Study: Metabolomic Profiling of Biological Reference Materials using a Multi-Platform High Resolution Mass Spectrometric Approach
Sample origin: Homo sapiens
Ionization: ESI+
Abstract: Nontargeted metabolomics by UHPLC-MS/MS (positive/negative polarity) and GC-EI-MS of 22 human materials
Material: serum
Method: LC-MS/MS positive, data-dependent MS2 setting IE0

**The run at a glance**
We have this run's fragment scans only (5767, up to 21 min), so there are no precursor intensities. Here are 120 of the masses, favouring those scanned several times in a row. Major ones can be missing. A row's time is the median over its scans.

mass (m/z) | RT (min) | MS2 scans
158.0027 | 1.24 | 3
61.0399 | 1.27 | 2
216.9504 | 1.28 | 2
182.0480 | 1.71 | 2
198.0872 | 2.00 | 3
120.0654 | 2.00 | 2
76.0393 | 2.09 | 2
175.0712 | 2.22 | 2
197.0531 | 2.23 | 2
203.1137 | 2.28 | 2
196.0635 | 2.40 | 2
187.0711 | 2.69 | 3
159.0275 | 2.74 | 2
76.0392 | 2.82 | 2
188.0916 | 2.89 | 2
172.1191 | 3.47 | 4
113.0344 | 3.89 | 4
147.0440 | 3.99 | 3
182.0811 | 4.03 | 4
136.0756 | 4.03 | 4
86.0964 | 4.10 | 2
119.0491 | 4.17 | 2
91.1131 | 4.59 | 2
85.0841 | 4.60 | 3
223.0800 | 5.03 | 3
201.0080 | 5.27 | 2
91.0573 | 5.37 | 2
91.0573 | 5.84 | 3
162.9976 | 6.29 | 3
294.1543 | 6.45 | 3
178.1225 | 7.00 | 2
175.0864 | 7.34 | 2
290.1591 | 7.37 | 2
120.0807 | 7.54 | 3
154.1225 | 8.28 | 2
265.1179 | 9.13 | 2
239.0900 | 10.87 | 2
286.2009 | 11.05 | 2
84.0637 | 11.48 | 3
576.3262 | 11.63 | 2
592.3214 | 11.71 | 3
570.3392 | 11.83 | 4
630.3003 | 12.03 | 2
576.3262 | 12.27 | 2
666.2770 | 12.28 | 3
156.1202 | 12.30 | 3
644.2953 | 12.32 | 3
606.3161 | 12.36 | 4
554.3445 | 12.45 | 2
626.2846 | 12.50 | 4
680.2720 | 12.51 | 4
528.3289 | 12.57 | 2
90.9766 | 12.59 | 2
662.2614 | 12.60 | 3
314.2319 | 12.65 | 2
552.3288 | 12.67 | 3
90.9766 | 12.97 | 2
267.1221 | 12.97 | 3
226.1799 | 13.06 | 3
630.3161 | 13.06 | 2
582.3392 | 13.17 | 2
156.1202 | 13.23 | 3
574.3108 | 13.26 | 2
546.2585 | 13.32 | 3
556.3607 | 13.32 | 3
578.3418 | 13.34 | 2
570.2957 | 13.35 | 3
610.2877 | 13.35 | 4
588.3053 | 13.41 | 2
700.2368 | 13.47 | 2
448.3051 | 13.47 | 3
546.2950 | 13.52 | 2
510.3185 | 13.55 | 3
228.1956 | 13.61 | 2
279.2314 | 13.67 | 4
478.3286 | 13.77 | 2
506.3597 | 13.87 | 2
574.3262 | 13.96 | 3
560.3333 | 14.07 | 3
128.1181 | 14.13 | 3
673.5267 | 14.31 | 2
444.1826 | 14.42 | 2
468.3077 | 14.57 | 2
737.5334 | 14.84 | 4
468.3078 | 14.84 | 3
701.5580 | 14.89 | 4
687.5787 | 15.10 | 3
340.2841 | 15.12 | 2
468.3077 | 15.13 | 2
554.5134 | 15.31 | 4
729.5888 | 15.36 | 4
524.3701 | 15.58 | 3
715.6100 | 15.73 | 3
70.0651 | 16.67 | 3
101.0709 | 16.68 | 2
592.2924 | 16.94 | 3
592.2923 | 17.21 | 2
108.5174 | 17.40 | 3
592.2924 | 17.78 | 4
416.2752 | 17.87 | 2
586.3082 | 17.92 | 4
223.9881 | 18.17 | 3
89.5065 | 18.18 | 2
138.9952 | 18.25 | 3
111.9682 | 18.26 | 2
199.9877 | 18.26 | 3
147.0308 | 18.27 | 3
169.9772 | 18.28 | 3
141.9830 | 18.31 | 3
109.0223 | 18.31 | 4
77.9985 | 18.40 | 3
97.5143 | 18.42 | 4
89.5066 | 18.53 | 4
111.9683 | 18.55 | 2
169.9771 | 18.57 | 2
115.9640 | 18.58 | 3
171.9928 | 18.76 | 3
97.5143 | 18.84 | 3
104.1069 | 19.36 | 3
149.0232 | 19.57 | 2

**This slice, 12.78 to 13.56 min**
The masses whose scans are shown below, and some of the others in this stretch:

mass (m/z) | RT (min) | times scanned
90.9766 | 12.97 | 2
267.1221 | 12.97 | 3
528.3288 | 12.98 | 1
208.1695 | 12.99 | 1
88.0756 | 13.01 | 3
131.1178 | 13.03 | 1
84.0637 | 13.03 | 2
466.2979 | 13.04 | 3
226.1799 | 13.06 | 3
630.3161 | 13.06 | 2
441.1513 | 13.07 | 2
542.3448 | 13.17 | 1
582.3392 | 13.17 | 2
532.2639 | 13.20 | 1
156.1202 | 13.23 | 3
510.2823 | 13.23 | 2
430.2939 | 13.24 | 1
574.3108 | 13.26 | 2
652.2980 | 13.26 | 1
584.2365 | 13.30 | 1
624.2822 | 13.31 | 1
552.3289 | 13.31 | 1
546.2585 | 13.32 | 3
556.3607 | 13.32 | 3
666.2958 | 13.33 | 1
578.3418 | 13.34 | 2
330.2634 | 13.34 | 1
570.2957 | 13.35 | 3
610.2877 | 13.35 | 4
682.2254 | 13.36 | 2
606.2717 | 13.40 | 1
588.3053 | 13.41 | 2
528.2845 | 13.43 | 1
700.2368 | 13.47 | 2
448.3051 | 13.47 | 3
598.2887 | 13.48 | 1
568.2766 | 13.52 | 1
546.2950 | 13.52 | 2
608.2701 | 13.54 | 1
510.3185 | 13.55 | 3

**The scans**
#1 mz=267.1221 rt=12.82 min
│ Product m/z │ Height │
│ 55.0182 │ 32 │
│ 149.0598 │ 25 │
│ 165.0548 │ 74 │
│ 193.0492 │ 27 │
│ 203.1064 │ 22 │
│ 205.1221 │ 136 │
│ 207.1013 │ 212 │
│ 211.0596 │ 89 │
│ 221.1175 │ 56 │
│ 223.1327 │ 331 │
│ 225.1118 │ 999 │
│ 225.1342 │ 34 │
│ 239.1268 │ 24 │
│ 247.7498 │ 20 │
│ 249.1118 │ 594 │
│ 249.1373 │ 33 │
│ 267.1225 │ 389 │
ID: The ion is C14H19O5+. Confidence 1.00.
Assigned peaks: 165.0548: C9H9O3+ (C5H10O2 lost); 205.1221: C13H17O2+ (CH2O3 lost); 207.1013: C12H15O3+ (C2H4O2 lost); 211.0596: C10H11O5+ (C4H8 lost); 221.1175: C13H17O3+ (CH2O2 lost); 223.1327: C13H19O3+ (CO2 lost); 225.1118: C12H17O4+ (C2H2O lost); 249.1118: C14H17O4+ (H2O lost); 267.1225: C14H19O5+ precursor

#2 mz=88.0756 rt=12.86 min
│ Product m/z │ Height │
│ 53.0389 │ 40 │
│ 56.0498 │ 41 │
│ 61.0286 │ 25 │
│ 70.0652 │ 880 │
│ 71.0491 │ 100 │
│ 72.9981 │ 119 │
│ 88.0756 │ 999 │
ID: Likely formula C4H9NO ([M+H]+, ion C4H10NO+). Confidence 0.96.
Assigned peaks: 53.0389: C4H5+ (H2O + NH3 lost); 56.0498: C3H6N+ (CH4O lost); 70.0652: C4H8N+ (H2O lost); 71.0491: C4H7O+ (NH3 lost); 88.0756: C4H10NO+ precursor
Candidates for C4H9NO [M+H]+, with the chance of each: 0.10 3-iminobutan-2-ol, CC(=N)C(C)O; 0.08 4-iminobutan-2-ol, CC(O)CC=N; 0.05 4-iminobutan-1-ol, N=CCCCO; 0.77 none of these

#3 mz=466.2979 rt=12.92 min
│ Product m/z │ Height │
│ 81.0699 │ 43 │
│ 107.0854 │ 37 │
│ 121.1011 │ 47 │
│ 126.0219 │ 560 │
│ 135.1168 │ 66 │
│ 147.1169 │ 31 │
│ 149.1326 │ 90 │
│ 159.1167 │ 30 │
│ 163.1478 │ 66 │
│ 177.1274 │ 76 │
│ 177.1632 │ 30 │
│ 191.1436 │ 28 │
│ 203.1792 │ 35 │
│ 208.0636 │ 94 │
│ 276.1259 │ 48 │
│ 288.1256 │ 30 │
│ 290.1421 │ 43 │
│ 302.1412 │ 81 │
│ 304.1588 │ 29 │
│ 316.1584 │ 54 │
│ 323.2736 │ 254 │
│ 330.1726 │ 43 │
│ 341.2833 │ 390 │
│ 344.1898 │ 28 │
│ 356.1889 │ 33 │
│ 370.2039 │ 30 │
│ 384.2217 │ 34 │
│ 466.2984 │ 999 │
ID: C26H45NO5S, seen as [M+H-H2O]+. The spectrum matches Taurolithocholic acid, CC(CCC(=O)NCCS(=O)(=O)O)C1CCC2C3CCC4CC(O)CCC4(C)C3CCC12C (MSI level 2).
Assigned peaks: 81.0699: C6H9+; 107.0854: C8H11+; 121.1011: C9H13+; 126.0219: C2H8NO3S+; 135.1168: C10H15+; 147.1169: C11H15+; 149.1326: C11H17+; 159.1167: C12H15+; 163.1478: C12H19+; 177.1274: C12H17O+; 177.1632: C13H21+; 191.1436: C13H19O+; 203.1792: C15H23+; 208.0636: C7H14NO4S+; 276.1259: C12H22NO4S+ (C14H22 lost); 288.1256: C13H22NO4S+ (C13H22 lost); 290.1421: C13H24NO4S+ (C13H20 lost); 302.1412: C14H24NO4S+ (C12H20 lost); 316.1584: C15H26NO4S+ (C11H18 lost); 323.2736: C24H35+; 330.1726: C16H28NO4S+ (C10H16 lost); 341.2833: C24H37O+ (C2H7NO3S lost); 344.1898: C17H30NO4S+ (C9H14 lost); 356.1889: C18H30NO4S+ (C8H14 lost); 370.2039: C19H32NO4S+ (C7H12 lost); 466.2984: C26H44NO4S+ precursor

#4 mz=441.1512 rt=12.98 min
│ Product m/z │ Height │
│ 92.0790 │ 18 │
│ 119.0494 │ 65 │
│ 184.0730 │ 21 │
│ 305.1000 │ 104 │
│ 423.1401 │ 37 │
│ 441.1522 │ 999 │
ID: The ion is C22H26NaO8+. Confidence 0.98.
Assigned peaks: 119.0494: C8H7O+; 305.1000: C14H18NaO6+ (C8H8O2 lost); 423.1401: C22H24NaO7+ (H2O lost); 441.1522: C22H26NaO8+ precursor

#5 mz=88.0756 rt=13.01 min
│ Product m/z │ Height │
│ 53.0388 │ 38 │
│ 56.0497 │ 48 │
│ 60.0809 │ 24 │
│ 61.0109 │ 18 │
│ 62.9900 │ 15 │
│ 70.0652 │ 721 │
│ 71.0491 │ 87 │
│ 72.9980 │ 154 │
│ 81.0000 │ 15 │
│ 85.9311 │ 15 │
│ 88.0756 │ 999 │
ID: The ion is C4H10NO+. Confidence 1.00.
Assigned peaks: 53.0388: C4H5+ (H2O + NH3 lost); 56.0497: C3H6N+ (CH4O lost); 70.0652: C4H8N+ (H2O lost); 71.0491: C4H7O+ (NH3 lost); 88.0756: C4H10NO+ precursor

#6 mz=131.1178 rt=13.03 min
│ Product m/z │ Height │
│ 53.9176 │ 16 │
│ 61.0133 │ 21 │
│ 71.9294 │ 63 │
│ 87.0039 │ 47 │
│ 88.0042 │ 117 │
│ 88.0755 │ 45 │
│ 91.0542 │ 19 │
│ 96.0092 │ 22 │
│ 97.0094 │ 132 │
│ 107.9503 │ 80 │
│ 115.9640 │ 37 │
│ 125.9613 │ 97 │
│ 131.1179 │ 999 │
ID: Tentative composition C6H15N2O+. The call may need more than this one scan.

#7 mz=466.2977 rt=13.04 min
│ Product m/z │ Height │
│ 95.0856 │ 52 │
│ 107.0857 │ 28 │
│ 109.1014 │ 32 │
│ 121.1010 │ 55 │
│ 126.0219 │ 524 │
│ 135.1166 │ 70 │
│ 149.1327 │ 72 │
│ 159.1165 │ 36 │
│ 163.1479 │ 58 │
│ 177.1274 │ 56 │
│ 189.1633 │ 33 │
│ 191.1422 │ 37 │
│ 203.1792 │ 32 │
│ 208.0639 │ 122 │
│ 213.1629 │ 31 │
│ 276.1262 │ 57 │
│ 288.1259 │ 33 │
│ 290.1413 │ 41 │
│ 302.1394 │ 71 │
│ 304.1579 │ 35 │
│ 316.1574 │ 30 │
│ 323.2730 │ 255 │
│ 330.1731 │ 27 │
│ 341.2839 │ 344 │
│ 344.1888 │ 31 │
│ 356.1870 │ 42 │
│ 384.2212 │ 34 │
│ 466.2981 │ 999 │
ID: C26H45NO5S, seen as [M+H-H2O]+. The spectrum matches Taurolithocholic acid, CC(CCC(=O)NCCS(=O)(=O)O)C1CCC2C3CCC4CC(O)CCC4(C)C3CCC12C (MSI level 2).
Assigned peaks: 95.0856: C7H11+; 107.0857: C8H11+; 109.1014: C8H13+; 121.1010: C9H13+; 126.0219: C2H8NO3S+; 135.1166: C10H15+; 149.1327: C11H17+; 159.1165: C12H15+; 163.1479: C12H19+; 177.1274: C12H17O+; 189.1633: C14H21+; 191.1422: C13H19O+; 203.1792: C15H23+; 208.0639: C7H14NO4S+; 213.1629: C16H21+; 276.1262: C12H22NO4S+ (C14H22 lost); 288.1259: C13H22NO4S+ (C13H22 lost); 290.1413: C13H24NO4S+ (C13H20 lost); 316.1574: C15H26NO4S+ (C11H18 lost); 323.2730: C24H35+; 330.1731: C16H28NO4S+ (C10H16 lost); 341.2839: C24H37O+ (C2H7NO3S lost); 344.1888: C17H30NO4S+ (C9H14 lost); 384.2212: C20H34NO4S+ (C6H10 lost); 466.2981: C26H44NO4S+ precursor

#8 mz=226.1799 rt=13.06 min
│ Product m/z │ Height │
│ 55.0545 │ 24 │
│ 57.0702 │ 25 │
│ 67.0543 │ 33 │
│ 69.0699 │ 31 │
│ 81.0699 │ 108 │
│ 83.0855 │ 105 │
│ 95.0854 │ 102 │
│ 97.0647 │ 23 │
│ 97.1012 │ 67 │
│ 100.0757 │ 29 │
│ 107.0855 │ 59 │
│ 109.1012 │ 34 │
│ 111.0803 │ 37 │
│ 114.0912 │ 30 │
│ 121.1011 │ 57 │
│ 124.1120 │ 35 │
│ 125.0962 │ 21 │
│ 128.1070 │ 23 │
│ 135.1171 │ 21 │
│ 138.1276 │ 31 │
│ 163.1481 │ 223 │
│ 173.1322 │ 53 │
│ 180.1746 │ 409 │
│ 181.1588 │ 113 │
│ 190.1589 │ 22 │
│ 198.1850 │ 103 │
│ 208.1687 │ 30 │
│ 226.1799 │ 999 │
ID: The ion is C13H24NO2+. Confidence 1.00.
Assigned peaks: 55.0545: C4H7+ (C9H17NO2 lost); 57.0702: C4H9+ (C9H15NO2 lost); 67.0543: C5H7+ (C8H17NO2 lost); 69.0699: C5H9+ (C8H15NO2 lost); 81.0699: C6H9+ (C7H15NO2 lost); 83.0855: C6H11+ (C7H13NO2 lost); 95.0854: C7H11+ (C6H13NO2 lost); 97.0647: C6H9O+ (C7H15NO lost); 97.1012: C7H13+ (C6H11NO2 lost); 100.0757: C5H10NO+ (C8H14O lost); 107.0855: C8H11+ (C5H13NO2 lost); 109.1012: C8H13+ (C5H11NO2 lost); 111.0803: C7H11O+ (C6H13NO lost); 114.0912: C6H12NO+ (C7H12O lost); 121.1011: C9H13+ (C4H11NO2 lost); 124.1120: C8H14N+ (C5H10O2 lost); 125.0962: C8H13O+ (C5H11NO lost); 128.1070: C7H14NO+ (C6H10O lost); 135.1171: C10H15+ (C3H9NO2 lost); 138.1276: C9H16N+ (C4H8O2 lost); 163.1481: C12H19+ (CH5NO2 lost); 173.1322: C13H17+ (2 H2O + NH3 lost); 180.1746: C12H22N+ (CH2O2 lost); 181.1588: C12H21O+ (CH3NO lost); 190.1589: C13H20N+ (2 H2O lost); 198.1850: C12H24NO+ (CO lost); 208.1687: C13H22NO+ (H2O lost); 226.1799: C13H24NO2+ precursor

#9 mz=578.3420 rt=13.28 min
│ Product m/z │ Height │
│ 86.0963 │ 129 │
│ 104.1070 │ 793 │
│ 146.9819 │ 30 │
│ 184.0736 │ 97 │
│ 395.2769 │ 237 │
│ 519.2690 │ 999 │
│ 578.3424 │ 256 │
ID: A weak lead: LPC 18:0;O2, C26H54NO9P, [M+Na]+. Confidence 0.62.
Assigned peaks: 86.0963: C5H12N+; 104.1070: C5H14NO+; 395.2769: C21H40NaO5+ (C5H14NO4P lost); 519.2690: C23H45NaO9P+ (C3H9N lost); 578.3424: C26H54NNaO9P+ precursor

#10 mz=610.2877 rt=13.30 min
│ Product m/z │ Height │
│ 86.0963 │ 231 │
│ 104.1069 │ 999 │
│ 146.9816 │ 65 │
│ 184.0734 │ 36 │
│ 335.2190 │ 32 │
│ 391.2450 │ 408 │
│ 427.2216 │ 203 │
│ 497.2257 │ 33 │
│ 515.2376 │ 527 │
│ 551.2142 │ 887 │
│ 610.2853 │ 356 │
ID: Mass differences fit C3H9N to 551.2142. Fragments with one fitting formula: 104.1069 C5H14NO+, 86.0963 C5H12N+. Possible markers: 104.1069 (choline).

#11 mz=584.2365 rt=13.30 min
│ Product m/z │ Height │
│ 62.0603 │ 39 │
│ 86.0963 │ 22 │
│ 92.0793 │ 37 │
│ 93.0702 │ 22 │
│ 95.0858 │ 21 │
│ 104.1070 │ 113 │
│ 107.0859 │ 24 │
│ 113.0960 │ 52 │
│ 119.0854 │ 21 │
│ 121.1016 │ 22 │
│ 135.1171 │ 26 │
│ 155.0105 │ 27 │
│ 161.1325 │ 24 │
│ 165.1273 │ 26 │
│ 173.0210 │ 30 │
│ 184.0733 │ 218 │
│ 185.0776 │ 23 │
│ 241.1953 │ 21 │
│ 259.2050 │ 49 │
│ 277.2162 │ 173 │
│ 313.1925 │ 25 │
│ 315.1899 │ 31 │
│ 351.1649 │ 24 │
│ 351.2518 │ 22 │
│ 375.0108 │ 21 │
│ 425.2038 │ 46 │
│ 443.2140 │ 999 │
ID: Candidate ion formulas, none certain: C31H35N3NaO7+, score 0.10. Fragments with one fitting formula: 113.0960 C7H13O+, 104.1070 C5H14NO+.

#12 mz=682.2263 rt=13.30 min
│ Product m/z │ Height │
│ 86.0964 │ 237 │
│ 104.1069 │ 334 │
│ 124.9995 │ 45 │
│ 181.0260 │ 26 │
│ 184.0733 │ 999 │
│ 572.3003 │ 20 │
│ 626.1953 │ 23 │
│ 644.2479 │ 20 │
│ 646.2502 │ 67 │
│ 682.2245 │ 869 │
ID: Fragments with one fitting formula: 104.1069 C5H14NO+, 86.0964 C5H12N+. Possible markers: 104.1069 (choline).

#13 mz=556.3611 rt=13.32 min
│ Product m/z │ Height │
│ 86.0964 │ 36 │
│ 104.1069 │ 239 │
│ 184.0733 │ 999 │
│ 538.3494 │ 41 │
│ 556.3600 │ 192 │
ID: Comes out with scan 9, and together they fit one molecule, C26H54NO9P, as [M+Na]+ there and [M+H]+ here. A weak lead: LPC 18:0;O2, C26H54NO9P, [M+H]+. Confidence 0.79.
Assigned peaks: 104.1069: C5H14NO+; 184.0733: C5H15NO4P+; 538.3494: C26H53NO8P+ (H2O lost); 556.3600: C26H55NO9P+ precursor

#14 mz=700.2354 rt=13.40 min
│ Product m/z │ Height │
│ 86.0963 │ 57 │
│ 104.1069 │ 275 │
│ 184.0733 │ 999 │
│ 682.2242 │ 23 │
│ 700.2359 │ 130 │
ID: Candidate ion formulas, none certain: C36H39NNaO12+, score 0.78; C33H38N3O14+, score 0.08. The first would be C36H39NO12 as [M+Na]+. If C36H39NNaO12+: assigned ions: 104.1069 C5H14NO+, 86.0963 C5H12N+.

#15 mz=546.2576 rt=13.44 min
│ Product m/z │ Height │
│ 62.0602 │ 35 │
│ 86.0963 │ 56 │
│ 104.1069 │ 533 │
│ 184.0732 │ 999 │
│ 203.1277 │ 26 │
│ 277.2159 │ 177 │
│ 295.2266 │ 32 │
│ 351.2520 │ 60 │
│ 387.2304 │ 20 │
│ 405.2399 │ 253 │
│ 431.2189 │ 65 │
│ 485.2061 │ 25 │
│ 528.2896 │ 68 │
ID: Mass differences fit C2H8NO4P to 405.2399. Fragments with one fitting formula: 104.1069 C5H14NO+, 86.0963 C5H12N+. Possible markers: 104.1069 (choline).

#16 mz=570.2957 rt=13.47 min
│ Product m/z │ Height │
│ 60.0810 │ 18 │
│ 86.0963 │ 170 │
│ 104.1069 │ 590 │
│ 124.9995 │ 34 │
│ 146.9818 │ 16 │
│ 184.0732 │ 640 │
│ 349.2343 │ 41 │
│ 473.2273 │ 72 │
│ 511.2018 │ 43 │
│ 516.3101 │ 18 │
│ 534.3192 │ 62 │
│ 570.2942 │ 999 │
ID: Fragments with one fitting formula: 104.1069 C5H14NO+, 86.0963 C5H12N+. Possible markers: 104.1069 (choline).

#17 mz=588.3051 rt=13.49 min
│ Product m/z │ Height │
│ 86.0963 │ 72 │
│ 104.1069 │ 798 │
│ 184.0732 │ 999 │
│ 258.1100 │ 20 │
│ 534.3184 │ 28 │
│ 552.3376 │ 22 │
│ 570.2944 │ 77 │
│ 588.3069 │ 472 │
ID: Fragments with one fitting formula: 104.1069 C5H14NO+, 86.0963 C5H12N+. Possible markers: 104.1069 (choline).

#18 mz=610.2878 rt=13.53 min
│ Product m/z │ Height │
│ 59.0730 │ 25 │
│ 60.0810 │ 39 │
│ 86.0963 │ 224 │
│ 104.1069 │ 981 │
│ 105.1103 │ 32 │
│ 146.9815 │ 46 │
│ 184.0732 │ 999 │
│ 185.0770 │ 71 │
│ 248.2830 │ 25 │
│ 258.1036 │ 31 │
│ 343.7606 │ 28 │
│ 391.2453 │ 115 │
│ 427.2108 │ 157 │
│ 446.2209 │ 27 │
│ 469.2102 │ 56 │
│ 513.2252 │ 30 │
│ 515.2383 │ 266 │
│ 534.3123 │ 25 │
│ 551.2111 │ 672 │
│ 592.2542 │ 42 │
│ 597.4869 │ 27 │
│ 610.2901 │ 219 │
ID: Fragments with one fitting formula: 104.1069 C5H14NO+, 86.0963 C5H12N+. Possible markers: 104.1069 (choline).

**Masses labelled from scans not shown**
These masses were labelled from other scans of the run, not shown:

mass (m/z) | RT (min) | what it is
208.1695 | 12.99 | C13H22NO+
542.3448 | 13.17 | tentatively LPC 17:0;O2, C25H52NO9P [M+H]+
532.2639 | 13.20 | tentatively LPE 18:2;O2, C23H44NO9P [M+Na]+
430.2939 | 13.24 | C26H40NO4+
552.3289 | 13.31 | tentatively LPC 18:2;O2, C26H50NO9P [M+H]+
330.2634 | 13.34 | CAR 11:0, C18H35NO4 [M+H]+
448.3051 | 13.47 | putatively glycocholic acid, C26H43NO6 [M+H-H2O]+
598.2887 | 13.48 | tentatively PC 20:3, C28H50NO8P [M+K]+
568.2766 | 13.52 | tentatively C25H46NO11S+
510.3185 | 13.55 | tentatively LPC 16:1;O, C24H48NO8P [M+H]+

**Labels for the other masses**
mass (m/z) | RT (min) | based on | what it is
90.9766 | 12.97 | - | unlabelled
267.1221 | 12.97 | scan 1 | C14H19O5+
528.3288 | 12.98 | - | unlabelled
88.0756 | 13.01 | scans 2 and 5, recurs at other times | probably C4H9NO [M+H]+ (perhaps background, or a peak's tail)
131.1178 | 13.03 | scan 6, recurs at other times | tentatively C6H15N2O+ (perhaps background, or a peak's tail)
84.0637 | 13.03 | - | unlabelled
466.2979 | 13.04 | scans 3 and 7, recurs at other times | putatively Taurolithocholic acid, C26H45NO5S [M+H-H2O]+ (perhaps background, or a peak's tail)
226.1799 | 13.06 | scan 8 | C13H24NO2+
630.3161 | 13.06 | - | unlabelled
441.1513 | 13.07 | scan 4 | C22H26NaO8+
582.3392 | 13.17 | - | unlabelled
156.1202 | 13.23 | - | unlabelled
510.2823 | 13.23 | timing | probably [M+H]+ of the molecule that gives 532.2639 (tentatively LPE 18:2;O2)
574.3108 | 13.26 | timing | probably [M+Na]+ of the molecule that gives 552.3289 (tentatively LPC 18:2;O2)
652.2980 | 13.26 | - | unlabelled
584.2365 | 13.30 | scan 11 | unlabelled
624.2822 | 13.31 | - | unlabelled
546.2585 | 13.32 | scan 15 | unlabelled
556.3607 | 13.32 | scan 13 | tentatively LPC 18:0;O2, C26H54NO9P [M+H]+
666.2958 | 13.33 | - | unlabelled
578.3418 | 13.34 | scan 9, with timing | probably [M+Na]+ of the molecule that gives 556.3607 (tentatively LPC 18:0;O2)
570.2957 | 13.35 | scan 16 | unlabelled
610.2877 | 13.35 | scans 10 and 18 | unlabelled
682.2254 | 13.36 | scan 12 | unlabelled
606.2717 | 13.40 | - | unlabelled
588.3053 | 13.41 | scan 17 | unlabelled
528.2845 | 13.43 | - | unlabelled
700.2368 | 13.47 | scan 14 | unlabelled
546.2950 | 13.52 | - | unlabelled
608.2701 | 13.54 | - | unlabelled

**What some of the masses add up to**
- At 13.20 min, 2 masses probably come from one molecule, tentatively LPE 18:2;O2 (C23H44NO9P): 532.2639 [M+Na]+ and 510.2823 [M+H]+.
- At 13.31 min, 2 masses probably come from one molecule, tentatively LPC 18:2;O2 (C26H50NO9P): 552.3289 [M+H]+ and 574.3108 [M+Na]+.
- At 13.32 min, 2 masses probably come from one molecule, tentatively LPC 18:0;O2 (C26H54NO9P): 556.3607 [M+H]+ and 578.3418 [M+Na]+.